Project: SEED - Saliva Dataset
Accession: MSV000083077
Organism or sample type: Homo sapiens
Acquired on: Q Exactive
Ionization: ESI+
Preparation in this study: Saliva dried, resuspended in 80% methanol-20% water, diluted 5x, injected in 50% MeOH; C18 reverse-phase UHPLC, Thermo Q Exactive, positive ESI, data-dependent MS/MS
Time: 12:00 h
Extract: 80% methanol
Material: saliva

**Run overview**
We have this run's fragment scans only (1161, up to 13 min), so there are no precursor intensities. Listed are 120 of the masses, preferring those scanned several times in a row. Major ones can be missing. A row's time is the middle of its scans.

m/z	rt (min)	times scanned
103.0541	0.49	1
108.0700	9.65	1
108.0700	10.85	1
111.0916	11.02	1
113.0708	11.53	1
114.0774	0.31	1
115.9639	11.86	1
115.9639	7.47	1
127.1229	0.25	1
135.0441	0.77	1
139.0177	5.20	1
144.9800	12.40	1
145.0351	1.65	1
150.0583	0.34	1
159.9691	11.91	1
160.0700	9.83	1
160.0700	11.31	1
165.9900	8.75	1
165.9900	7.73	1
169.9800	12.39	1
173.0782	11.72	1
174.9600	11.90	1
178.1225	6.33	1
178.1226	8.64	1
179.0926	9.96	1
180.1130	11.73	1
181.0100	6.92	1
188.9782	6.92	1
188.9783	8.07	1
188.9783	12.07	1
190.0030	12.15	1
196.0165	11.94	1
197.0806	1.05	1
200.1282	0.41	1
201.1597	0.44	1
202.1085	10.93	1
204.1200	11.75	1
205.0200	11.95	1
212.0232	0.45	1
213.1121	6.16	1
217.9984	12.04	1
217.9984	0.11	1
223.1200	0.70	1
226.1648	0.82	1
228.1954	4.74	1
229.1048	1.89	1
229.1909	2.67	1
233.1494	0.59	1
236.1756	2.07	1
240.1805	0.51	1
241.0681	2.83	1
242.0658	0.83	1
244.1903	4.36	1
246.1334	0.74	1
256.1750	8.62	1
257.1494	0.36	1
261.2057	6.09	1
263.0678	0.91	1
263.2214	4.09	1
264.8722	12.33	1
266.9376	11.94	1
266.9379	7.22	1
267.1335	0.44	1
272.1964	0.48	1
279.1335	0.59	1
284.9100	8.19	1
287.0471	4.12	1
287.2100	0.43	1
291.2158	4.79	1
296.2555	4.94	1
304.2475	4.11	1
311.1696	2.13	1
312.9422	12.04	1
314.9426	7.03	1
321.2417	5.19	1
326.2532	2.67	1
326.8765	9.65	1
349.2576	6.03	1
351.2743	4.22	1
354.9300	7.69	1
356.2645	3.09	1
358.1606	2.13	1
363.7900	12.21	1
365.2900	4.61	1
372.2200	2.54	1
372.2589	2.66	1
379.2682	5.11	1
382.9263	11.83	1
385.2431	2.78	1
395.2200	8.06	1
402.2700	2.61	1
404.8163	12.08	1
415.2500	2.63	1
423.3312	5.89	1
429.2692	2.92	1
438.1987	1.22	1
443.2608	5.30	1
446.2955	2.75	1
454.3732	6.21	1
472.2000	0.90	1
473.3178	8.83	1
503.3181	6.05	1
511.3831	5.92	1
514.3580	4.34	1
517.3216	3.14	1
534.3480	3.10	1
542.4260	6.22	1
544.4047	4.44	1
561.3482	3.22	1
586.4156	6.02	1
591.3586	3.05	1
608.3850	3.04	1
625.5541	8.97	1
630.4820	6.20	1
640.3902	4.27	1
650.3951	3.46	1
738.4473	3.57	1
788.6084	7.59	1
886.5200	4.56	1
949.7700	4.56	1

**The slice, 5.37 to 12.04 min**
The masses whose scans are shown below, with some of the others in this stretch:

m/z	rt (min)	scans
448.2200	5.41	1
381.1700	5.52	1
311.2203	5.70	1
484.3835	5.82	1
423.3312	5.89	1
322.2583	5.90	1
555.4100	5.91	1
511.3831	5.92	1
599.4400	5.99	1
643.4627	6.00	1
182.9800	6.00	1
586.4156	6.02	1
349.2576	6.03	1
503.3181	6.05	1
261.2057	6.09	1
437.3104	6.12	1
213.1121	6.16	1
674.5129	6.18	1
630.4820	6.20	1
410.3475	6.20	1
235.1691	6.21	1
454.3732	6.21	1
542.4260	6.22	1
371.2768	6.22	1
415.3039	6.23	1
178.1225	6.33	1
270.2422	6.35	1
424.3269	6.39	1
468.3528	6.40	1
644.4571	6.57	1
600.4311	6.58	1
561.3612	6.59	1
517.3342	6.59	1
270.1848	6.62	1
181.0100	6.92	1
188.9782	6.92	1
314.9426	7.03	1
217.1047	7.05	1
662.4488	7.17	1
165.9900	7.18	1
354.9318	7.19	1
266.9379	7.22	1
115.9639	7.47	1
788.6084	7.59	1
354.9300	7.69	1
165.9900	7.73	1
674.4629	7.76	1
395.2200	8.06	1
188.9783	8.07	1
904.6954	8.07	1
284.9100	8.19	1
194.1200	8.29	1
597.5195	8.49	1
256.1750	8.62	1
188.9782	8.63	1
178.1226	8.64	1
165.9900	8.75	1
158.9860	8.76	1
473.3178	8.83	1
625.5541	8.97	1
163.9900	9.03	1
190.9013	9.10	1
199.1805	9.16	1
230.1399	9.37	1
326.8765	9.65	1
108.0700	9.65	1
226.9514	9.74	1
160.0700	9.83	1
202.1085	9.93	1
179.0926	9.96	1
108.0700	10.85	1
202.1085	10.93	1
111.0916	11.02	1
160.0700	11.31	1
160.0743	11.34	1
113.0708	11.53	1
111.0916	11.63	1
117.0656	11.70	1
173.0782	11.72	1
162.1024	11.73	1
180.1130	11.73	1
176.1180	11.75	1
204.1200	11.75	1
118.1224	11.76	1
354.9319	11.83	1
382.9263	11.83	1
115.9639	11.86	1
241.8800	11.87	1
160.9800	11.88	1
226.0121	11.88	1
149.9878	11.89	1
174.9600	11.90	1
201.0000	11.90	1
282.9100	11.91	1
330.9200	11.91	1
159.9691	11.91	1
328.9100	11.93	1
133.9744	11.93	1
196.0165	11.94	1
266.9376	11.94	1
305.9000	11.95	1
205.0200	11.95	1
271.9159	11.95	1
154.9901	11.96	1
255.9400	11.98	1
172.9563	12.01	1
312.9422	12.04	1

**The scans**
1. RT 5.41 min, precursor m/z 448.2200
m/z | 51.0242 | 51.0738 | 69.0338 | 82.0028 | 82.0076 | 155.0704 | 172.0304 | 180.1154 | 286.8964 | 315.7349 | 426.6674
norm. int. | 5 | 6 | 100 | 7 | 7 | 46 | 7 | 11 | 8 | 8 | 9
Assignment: Fragments with one fitting formula: 155.0704 C8H11O3+, 69.0338 C4H5O+.

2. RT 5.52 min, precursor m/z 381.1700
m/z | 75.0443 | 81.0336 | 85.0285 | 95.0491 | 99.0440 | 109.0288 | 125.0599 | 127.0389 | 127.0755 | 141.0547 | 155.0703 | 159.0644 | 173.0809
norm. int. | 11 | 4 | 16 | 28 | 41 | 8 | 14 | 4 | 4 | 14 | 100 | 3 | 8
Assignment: Ranked ion formulas (unconfirmed): C23H25O5+ 0.86. Assuming C23H25O5+: peaks explained: 173.0809 C8H13O4+, 155.0703 C8H11O3+, 141.0547 C7H9O3+, 127.0755 C7H11O2+, 125.0599 C7H9O2+, 109.0288 C6H5O2+, 99.0440 C5H7O2+, 95.0491 C6H7O+, 85.0285 C4H5O2+, 75.0443 C3H7O2+.

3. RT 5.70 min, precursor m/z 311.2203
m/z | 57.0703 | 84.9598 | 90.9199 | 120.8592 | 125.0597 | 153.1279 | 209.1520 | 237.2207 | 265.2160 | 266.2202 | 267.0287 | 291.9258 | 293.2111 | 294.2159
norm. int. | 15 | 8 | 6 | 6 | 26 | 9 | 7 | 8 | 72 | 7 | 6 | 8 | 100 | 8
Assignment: Best ion formula, uncertain: C18H31O4+.
Fragment ions:
57.0703 C4H9+
125.0597 C7H9O2+
153.1279 C10H17O+
237.2207 C16H29O+
265.2160 C17H29O2+
293.2111 C18H29O3+

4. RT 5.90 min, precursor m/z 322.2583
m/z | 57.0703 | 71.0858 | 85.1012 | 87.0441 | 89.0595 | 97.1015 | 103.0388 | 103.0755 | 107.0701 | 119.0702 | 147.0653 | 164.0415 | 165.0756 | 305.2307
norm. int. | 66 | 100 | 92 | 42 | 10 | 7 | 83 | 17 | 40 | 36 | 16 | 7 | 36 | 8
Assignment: Likely formula C16H32O5 ([M+NH4]+, ion C16H36NO5+).
Candidates for C16H32O5 [M+NH4]+, with the chance of each:
2-[2-(2-decoxyethoxy)ethoxy]acetic acid, CCCCCCCCCCOCCOCCOCC(=O)O (in silico) 13%
not listed 87%
Fragment ions:
57.0703 C4H9+
71.0858 C5H11+
85.1012 C6H13+
87.0441 C4H7O2+
89.0595 C4H9O2+
97.1015 C7H13+
103.0388 C4H7O3+
103.0755 C5H11O2+
107.0701 C4H11O3+
119.0702 C5H11O3+
147.0653 C6H11O4+
165.0756 C6H13O5+

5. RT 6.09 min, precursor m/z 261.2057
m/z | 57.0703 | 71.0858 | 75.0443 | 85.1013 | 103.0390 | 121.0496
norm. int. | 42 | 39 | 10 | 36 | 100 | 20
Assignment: Best ion formula, uncertain: C14H29O4+.
Fragment ions:
57.0703 C4H9+
71.0858 C5H11+
75.0443 C3H7O2+
85.1013 C6H13+
103.0390 C4H7O3+
121.0496 C4H9O4+

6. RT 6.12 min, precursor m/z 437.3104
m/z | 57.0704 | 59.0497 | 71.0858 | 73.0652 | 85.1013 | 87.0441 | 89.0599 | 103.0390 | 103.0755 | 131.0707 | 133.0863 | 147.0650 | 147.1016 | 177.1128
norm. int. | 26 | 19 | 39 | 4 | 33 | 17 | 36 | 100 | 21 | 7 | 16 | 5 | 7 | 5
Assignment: Likely formula C22H44O8 ([M+H]+, ion C22H45O8+).
Candidates for C22H44O8 [M+H]+, with the chance of each:
CCCCCCCCCCOCCOCCOCCOCCOCCOCC(=O)O 23%
not listed 77%
Fragment ions:
57.0704 C4H9+
59.0497 C3H7O+
71.0858 C5H11+
73.0652 C4H9O+
85.1013 C6H13+
87.0441 C4H7O2+
89.0599 C4H9O2+
103.0390 C4H7O3+
103.0755 C5H11O2+
131.0707 C6H11O3+
133.0863 C6H13O3+
147.0650 C6H11O4+
147.1016 C7H15O3+
177.1128 C8H17O4+

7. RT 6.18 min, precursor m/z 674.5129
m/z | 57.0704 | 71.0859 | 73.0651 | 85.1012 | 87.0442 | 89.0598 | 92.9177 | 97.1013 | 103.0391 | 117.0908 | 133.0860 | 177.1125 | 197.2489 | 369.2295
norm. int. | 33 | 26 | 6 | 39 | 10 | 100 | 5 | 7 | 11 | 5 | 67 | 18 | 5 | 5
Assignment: Fragments with one fitting formula: 133.0860 C6H13O3+, 117.0908 C6H13O2+, 103.0391 C4H7O3+, 97.1013 C7H13+, 89.0598 C4H9O2+, 87.0442 C4H7O2+, 85.1012 C6H13+, 73.0651 C4H9O+, 71.0859 C5H11+, 57.0704 C4H9+. Often a marker: 133.0860 (polyethylene glycol unit), 89.0598 (polyethylene glycol unit); isomers are possible.

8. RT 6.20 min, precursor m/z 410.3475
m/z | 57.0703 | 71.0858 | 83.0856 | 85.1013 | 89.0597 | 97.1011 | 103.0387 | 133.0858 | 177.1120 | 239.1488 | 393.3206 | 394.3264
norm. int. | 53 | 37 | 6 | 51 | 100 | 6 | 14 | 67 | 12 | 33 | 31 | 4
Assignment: Tentatively 2-[2-[2-[2-(2-undecoxyethoxy)ethoxy]ethoxy]ethoxy]ethanol, CCCCCCCCCCCOCCOCCOCCOCCOCCO or a related isomer (C21H44O6, [M+NH4]+). Likely class: Organooxygen compounds.
Fragment ions:
57.0703 C4H9+
71.0858 C5H11+
83.0856 C6H11+
85.1013 C6H13+
97.1011 C7H13+
103.0387 C4H7O3+
239.1488 C10H23O6+
393.3206 C21H45O6+

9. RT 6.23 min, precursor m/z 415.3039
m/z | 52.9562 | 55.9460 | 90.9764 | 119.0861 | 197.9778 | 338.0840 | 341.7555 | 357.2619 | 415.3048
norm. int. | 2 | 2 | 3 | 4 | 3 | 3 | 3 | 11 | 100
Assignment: Elutes with scan 8, and the two masses fit one molecule, C21H44O6, as [M+NH4]+ there and [M+Na]+ here. The ion is then C21H44NaO6+.
Fragment ions:
119.0861 C9H11+
415.3048 precursor

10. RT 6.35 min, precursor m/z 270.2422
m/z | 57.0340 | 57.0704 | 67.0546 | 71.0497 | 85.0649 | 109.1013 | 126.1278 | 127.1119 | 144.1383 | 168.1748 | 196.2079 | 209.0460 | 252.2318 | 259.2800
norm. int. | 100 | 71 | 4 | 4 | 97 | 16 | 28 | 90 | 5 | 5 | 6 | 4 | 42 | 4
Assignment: Ion formula C16H32NO2+; adduct and structure open.
Fragment ions:
57.0340 C3H5O+
57.0704 C4H9+
67.0546 C5H7+
71.0497 C4H7O+
85.0649 C5H9O+
109.1013 C8H13+
126.1278 C8H16N+
127.1119 C8H15O+
144.1383 C8H18NO+
168.1748 C11H22N+
252.2318 C16H30NO+

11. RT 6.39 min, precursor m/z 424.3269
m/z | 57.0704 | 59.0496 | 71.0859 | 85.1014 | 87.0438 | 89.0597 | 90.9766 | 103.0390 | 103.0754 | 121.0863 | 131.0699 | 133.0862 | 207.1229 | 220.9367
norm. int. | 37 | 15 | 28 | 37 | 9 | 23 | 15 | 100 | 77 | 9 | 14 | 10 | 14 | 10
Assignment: Likely formula C21H42O7 ([M+NH4]+, ion C21H46NO7+).
Candidates for C21H42O7 [M+NH4]+, with the chance of each:
CCCCCCCCCCCOCCOCCOCCOCCOCC(=O)O 50%
not listed 50%
Fragment ions:
57.0704 C4H9+
59.0496 C3H7O+
71.0859 C5H11+
85.1014 C6H13+
87.0438 C4H7O2+
89.0597 C4H9O2+
103.0390 C4H7O3+
103.0754 C5H11O2+
121.0863 C5H13O3+
131.0699 C6H11O3+
133.0862 C6H13O3+
207.1229 C9H19O5+

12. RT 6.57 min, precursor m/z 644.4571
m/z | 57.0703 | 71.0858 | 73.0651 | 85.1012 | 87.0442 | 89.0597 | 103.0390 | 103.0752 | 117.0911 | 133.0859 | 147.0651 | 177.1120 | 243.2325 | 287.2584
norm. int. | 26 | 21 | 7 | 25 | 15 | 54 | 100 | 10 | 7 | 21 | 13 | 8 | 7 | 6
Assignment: Likely formula C31H62O12 ([M+NH4]+, ion C31H66NO12+).
Candidates for C31H62O12 [M+NH4]+, with the chance of each:
CCCCCCCCCCCOCCOCCOCCOCCOCCOCCOCCOCCOCCOCC(=O)O 49%
not listed 51%
Fragment ions:
57.0703 C4H9+
71.0858 C5H11+
73.0651 C4H9O+
85.1012 C6H13+
87.0442 C4H7O2+
89.0597 C4H9O2+
103.0390 C4H7O3+
103.0752 C5H11O2+
117.0911 C6H13O2+
133.0859 C6H13O3+
147.0651 C6H11O4+
177.1120 C8H17O4+
243.2325 C15H31O2+
287.2584 C17H35O3+

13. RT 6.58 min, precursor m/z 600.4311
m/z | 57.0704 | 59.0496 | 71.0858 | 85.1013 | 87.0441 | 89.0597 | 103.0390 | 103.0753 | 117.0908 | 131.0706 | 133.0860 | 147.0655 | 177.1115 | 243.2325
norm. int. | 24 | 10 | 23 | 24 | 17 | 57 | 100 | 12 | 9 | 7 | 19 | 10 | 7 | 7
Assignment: Likely formula C29H58O11 ([M+NH4]+, ion C29H62NO11+).
Candidates for C29H58O11 [M+NH4]+, with the chance of each:
CCCCCCCCCCCOCCOCCOCCOCCOCCOCCOCCOCCOCC(=O)O (in silico) 19%
not listed 81%
Fragment ions:
57.0704 C4H9+
59.0496 C3H7O+
71.0858 C5H11+
85.1013 C6H13+
87.0441 C4H7O2+
89.0597 C4H9O2+
103.0390 C4H7O3+
103.0753 C5H11O2+
117.0908 C6H13O2+
131.0706 C6H11O3+
133.0860 C6H13O3+
147.0655 C6H11O4+
177.1115 C8H17O4+
243.2325 C15H31O2+

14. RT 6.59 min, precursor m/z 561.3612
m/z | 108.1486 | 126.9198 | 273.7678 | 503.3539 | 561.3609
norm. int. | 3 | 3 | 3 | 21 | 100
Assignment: Best ion formula, uncertain: C27H54NaO10+.
Fragment ions:
503.3539 C25H52NaO8+
561.3609 precursor

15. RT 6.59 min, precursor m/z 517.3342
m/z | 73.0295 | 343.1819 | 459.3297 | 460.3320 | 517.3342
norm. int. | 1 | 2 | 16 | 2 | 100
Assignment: Best ion formula, uncertain: C25H50NaO9+. Likely class: Carboxylic acids and derivatives.

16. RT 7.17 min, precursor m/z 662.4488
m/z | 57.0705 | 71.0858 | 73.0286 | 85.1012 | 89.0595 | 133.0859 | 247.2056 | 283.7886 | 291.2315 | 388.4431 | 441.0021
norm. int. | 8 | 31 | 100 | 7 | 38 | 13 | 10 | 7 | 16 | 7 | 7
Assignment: Likely formula C34H60O11 ([M+NH4]+, ion C34H64NO11+).
Candidates for C34H60O11 [M+NH4]+, with the chance of each:
CCCCCCCCCc1ccc(OCCOCCOCCOCCOCCOCCOCCOCCOCCOC=O)cc1 (in silico) 14%
CCCCCCCCCc1ccc(OCCOCCOCCOCCOCCOCCOCCOCCOCCC(=O)O)cc1 13%
CCCCCCCCCc1ccc(OCCOCCOCCOCCOCCOCCOCCOCCOCC(=O)OC)cc1 5%
not listed 68%
Fragment ions:
57.0705 C4H9+
71.0858 C5H11+
73.0286 C3H5O2+
85.1012 C6H13+
89.0595 C4H9O2+
133.0859 C6H13O3+
247.2056 C17H27O+
291.2315 C19H31O2+

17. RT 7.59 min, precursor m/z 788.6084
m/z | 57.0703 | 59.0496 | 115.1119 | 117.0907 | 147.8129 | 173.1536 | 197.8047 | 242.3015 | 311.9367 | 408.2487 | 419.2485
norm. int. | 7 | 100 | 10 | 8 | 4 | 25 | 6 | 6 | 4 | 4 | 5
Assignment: Likely formula C40H82O13 ([M+NH4]+, ion C40H86NO13+). Likely class: Organooxygen compounds.
Candidates for C40H82O13 [M+NH4]+, with the chance of each:
CCCCOCC(C)OCC(C)OCC(C)OCC(C)OCC(C)OCC(C)OCC(C)OCC(C)OCC(C)OCC(C)OCC(C)OCC(C)O 40%
CCCCOC(C)COC(C)COC(C)COC(C)COC(C)COC(C)COC(C)COC(C)COC(C)COC(C)COC(C)COC(C)CO 26%
not listed 34%
Fragment ions:
57.0703 C4H9+
59.0496 C3H7O+
115.1119 C7H15O+
117.0907 C6H13O2+
173.1536 C10H21O2+

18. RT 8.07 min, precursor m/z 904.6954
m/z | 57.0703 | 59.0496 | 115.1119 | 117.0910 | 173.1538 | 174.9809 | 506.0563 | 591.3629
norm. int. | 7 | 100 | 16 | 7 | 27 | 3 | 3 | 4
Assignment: Best ion formula, uncertain: C46H98NO15+.
Fragment ions:
57.0703 C4H9+
59.0496 C3H7O+
115.1119 C7H15O+
117.0910 C6H13O2+
173.1538 C10H21O2+

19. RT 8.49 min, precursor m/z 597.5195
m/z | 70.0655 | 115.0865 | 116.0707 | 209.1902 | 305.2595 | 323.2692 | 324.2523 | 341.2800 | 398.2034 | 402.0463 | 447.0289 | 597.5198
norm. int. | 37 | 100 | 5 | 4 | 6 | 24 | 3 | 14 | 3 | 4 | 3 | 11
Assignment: Likely formula C35H68N2O5 ([M+H]+, ion C35H69N2O5+).
Candidates for C35H68N2O5 [M+H]+, with the chance of each:
CCCCCCCCCCCCCCCC(=O)OC(CCCCCCCCCCC)CC(=O)NC(CCCN)C(=O)O (in silico) 17%
CCCCCCCCCCCCCCCC(=O)OC(CCCCCC)CCCCCCC(=O)NC(CCCN)C(=O)O 13%
not listed 70%
Fragment ions:
70.0655 C4H8N+
115.0865 C5H11N2O+
116.0707 C5H10NO2+
305.2595 C19H33N2O+
323.2692 C19H35N2O2+
341.2800 C19H37N2O3+
597.5198 precursor

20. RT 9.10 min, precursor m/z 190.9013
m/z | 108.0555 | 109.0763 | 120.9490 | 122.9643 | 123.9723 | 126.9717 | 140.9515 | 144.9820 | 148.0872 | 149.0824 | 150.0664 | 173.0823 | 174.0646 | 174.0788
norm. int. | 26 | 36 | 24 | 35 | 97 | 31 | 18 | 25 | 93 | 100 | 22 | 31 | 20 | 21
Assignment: Not annotated.

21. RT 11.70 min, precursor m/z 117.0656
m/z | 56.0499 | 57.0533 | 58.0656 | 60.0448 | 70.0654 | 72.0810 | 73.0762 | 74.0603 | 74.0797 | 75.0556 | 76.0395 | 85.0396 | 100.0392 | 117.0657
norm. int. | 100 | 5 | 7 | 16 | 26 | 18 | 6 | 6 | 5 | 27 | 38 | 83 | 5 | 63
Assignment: Ion formula C4H9N2O2+; adduct and structure open.
Fragment ions:
56.0499 C3H6N+
58.0656 C3H8N+
60.0448 C2H6NO+
73.0762 C3H9N2+
74.0603 C3H8NO+
75.0556 C2H7N2O+
76.0395 C2H6NO2+
85.0396 C3H5N2O+
100.0392 C4H6NO2+
117.0657 precursor

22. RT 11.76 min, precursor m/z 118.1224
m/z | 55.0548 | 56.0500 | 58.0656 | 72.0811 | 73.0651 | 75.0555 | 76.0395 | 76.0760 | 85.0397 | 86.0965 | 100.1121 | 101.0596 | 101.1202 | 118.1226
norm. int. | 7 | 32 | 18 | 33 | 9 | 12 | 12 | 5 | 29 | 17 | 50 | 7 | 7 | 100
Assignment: Best ion formula, uncertain: C6H16NO+.
Candidates for C6H15NO [M+H]+, with the chance of each:
hexyl(oxido)azanium, CCCCCC[NH2+][O-] 6%
N-propylpropan-1-amine oxide, CCC[NH+]([O-])CCC 5%
not listed 89%
Fragment ions:
55.0548 C4H7+
56.0500 C3H6N+
58.0656 C3H8N+
72.0811 C4H10N+
73.0651 C4H9O+
76.0760 C3H10NO+
86.0965 C5H12N+
100.1121 C6H14N+
118.1226 precursor

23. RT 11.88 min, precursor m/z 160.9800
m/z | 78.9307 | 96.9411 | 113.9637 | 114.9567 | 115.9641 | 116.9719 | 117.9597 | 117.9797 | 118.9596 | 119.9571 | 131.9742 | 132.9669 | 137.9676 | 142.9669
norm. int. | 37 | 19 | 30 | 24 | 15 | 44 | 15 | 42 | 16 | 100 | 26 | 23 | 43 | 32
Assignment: Reads as inorganic or metal-containing ion.

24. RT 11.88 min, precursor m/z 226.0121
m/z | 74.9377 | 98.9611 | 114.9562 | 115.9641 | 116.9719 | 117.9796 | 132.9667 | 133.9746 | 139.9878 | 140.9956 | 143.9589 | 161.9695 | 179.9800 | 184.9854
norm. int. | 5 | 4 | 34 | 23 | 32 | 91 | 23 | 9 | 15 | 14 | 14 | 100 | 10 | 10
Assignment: Reads as inorganic or metal-containing ion.

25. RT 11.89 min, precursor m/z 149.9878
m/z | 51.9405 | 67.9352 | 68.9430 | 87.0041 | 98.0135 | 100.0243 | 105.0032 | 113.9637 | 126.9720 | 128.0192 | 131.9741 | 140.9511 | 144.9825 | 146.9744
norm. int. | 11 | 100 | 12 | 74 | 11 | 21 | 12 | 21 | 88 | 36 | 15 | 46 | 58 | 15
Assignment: Reads as inorganic or metal-containing ion.

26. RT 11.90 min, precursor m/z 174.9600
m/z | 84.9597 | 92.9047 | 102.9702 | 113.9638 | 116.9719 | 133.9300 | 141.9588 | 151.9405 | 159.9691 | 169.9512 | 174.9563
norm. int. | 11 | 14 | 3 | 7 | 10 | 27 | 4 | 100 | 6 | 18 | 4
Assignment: Reads as inorganic or metal-containing ion.

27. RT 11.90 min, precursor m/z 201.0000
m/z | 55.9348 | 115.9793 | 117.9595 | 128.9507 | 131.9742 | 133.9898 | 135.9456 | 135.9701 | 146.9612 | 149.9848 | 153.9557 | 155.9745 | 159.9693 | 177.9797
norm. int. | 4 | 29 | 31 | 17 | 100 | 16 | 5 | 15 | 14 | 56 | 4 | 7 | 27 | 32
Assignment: Reads as inorganic or metal-containing ion.

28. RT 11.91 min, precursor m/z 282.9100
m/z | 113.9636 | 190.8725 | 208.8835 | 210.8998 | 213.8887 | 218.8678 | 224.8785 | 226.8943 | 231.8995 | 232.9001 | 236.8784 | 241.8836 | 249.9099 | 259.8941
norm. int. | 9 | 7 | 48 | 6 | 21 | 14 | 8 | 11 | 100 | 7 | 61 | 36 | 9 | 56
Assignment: Reads as inorganic or metal-containing ion.

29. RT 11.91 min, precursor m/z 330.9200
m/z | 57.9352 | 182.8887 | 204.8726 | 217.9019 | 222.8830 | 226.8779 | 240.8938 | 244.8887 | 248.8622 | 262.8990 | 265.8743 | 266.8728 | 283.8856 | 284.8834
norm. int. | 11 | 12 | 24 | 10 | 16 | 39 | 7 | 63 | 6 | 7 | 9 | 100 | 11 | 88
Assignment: Reads as inorganic or metal-containing ion.

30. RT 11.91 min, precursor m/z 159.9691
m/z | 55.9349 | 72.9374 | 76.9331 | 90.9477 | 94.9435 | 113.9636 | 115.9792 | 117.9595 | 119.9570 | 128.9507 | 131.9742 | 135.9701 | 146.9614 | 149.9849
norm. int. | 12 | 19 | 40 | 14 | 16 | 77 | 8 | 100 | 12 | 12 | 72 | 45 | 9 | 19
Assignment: Reads as inorganic or metal-containing ion.

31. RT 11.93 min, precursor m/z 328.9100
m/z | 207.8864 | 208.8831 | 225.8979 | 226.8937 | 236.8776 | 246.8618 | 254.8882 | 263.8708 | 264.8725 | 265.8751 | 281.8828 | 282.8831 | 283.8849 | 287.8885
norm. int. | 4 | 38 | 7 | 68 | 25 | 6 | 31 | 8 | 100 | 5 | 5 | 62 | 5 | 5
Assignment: Reads as inorganic or metal-containing ion.

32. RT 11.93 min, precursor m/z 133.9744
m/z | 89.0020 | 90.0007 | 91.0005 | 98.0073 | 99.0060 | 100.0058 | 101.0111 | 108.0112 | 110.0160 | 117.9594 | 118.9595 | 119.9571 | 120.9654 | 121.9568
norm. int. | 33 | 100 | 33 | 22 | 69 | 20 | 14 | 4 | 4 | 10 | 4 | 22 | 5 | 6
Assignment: Reads as inorganic or metal-containing ion. This scan alone may not settle the call.

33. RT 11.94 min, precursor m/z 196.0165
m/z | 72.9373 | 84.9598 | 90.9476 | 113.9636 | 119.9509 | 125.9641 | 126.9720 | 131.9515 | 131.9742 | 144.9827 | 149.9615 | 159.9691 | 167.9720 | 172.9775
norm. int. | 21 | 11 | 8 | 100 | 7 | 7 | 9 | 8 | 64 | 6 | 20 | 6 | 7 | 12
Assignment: Reads as inorganic or metal-containing ion.

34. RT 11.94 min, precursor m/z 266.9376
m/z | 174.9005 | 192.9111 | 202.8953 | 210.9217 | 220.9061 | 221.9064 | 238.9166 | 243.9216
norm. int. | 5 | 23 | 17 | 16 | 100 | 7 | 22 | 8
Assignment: Reads as inorganic or metal-containing ion.

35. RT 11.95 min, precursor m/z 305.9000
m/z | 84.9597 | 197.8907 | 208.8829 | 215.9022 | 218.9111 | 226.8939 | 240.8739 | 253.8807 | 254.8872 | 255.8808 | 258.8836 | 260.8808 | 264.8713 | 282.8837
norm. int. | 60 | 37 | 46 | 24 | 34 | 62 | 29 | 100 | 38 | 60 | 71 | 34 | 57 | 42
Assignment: Reads as inorganic or metal-containing ion.

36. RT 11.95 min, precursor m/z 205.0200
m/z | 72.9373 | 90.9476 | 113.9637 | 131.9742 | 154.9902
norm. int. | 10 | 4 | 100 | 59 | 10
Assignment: Reads as inorganic or metal-containing ion.

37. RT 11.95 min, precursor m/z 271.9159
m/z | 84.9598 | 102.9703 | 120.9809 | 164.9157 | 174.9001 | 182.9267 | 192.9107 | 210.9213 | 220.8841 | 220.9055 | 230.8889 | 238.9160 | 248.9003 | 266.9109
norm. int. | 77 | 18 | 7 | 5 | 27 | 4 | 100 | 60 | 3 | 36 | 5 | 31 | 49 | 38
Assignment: Reads as inorganic or metal-containing ion.

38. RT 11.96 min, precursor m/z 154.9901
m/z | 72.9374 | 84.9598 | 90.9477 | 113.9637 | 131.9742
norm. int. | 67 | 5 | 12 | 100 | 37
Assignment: Reads as inorganic or metal-containing ion.

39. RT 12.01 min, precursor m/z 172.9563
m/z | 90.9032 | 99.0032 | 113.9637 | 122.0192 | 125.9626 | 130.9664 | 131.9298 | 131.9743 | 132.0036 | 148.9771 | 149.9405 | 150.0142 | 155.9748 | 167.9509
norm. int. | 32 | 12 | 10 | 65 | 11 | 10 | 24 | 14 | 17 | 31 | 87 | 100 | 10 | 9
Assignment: Reads as inorganic or metal-containing ion.

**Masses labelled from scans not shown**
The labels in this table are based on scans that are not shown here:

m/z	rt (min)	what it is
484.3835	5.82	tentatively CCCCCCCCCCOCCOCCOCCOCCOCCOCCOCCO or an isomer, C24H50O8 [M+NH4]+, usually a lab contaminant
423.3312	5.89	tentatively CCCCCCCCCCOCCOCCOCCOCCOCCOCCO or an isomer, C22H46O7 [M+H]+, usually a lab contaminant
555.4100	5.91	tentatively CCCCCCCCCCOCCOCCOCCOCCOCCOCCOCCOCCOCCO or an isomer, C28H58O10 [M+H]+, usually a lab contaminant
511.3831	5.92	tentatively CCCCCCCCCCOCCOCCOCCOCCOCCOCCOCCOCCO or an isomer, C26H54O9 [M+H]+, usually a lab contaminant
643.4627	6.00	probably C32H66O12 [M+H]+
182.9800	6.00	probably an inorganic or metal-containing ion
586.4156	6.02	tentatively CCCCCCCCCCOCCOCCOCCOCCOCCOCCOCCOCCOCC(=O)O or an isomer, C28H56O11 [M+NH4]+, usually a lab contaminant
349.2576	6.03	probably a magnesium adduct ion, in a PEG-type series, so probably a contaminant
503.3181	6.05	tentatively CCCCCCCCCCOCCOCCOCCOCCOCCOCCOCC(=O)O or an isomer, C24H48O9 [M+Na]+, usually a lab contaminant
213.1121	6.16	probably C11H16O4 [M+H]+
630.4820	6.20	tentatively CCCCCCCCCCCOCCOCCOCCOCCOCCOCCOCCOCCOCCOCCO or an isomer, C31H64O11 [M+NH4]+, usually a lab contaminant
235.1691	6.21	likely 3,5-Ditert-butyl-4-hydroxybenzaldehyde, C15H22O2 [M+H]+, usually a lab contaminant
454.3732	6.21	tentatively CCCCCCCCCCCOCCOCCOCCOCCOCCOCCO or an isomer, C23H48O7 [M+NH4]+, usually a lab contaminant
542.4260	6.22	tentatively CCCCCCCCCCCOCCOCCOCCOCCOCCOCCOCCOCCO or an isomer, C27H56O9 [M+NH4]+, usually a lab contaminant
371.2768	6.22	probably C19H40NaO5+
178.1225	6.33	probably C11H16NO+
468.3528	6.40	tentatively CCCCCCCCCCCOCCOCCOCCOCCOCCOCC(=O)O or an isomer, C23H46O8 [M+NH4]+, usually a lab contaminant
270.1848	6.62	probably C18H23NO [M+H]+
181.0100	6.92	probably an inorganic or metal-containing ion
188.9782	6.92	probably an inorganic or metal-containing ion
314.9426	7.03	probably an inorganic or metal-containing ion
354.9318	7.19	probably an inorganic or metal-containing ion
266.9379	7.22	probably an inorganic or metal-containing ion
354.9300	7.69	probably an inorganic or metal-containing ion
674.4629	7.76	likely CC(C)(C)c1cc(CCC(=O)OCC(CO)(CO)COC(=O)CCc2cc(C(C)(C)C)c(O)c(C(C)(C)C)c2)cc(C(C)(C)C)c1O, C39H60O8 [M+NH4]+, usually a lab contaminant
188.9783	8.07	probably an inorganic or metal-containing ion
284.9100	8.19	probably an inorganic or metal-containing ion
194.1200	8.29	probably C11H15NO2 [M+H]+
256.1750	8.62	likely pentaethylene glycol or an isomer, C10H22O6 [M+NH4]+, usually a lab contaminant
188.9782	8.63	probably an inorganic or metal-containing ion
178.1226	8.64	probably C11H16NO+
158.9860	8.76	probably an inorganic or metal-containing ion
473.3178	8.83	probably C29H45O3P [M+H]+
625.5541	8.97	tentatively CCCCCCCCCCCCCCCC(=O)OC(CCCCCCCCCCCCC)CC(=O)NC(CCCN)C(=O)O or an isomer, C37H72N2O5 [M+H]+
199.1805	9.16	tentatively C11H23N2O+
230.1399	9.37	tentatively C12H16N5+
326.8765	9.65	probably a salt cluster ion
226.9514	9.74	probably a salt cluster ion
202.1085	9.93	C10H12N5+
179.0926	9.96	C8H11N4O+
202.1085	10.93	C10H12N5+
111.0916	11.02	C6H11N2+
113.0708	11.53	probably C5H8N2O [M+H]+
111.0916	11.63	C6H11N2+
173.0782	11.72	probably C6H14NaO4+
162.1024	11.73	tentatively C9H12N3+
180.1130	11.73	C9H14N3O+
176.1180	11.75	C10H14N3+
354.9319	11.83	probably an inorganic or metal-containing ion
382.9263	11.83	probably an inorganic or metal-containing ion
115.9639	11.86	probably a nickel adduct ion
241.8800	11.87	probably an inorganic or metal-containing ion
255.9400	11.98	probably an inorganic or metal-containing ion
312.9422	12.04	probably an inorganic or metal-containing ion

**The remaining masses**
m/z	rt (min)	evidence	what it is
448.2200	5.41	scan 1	no label
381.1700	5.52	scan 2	no label
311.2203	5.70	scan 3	tentatively C18H31O4+
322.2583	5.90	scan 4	probably C16H32O5 [M+NH4]+
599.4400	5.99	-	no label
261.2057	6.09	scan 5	tentatively C14H29O4+, in a PEG-type series, so probably a contaminant
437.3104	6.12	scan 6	probably C22H44O8 [M+H]+, in a PEG-type series, so probably a contaminant
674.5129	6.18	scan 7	no label
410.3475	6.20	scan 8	tentatively 2-[2-[2-[2-(2-undecoxyethoxy)ethoxy]ethoxy]ethoxy]ethanol or an isomer, C21H44O6 [M+NH4]+, usually a lab contaminant
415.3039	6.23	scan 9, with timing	probably [M+Na]+ of the molecule that gives 410.3475 (C21H44O6), usually a lab contaminant
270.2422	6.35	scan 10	C16H32NO2+
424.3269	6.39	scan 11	probably C21H42O7 [M+NH4]+
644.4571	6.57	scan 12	probably C31H62O12 [M+NH4]+
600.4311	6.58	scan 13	probably C29H58O11 [M+NH4]+
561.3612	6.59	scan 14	tentatively C27H54NaO10+
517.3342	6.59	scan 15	tentatively C25H50NaO9+
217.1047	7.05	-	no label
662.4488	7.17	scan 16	probably C34H60O11 [M+NH4]+
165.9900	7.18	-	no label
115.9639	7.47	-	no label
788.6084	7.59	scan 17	probably C40H82O13 [M+NH4]+
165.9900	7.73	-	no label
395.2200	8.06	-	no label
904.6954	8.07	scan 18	tentatively C46H98NO15+
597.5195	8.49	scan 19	probably C35H68N2O5 [M+H]+
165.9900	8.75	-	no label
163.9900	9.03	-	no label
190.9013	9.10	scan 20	no label
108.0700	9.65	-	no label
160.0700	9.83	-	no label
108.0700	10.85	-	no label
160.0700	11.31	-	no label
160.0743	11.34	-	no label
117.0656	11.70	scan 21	C4H9N2O2+
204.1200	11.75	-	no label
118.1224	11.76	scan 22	tentatively C6H16NO+
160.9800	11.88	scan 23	probably an inorganic or metal-containing ion
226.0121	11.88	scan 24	probably an inorganic or metal-containing ion
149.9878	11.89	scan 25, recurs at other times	probably an inorganic or metal-containing ion (perhaps background, or a peak's tail)
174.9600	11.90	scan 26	probably an inorganic or metal-containing ion
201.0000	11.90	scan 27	probably an inorganic or metal-containing ion
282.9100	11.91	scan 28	probably an inorganic or metal-containing ion
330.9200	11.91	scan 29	probably an inorganic or metal-containing ion
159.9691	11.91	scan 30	probably an inorganic or metal-containing ion
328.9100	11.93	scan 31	probably an inorganic or metal-containing ion
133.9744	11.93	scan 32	probably an inorganic or metal-containing ion
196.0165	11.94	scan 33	probably an inorganic or metal-containing ion
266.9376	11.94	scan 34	probably an inorganic or metal-containing ion
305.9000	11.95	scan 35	probably an inorganic or metal-containing ion
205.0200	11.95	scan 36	probably an inorganic or metal-containing ion
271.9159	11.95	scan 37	probably an inorganic or metal-containing ion
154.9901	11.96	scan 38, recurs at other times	probably an inorganic or metal-containing ion (perhaps background, or a peak's tail)
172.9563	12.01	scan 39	probably an inorganic or metal-containing ion

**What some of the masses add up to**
- At 6.20 min, 2 masses probably come from one molecule, tentatively 2-[2-[2-[2-(2-undecoxyethoxy)ethoxy]ethoxy]ethoxy]ethanol or an isomer (C21H44O6), usually a lab contaminant: 410.3475 [M+NH4]+ and 415.3039 [M+Na]+.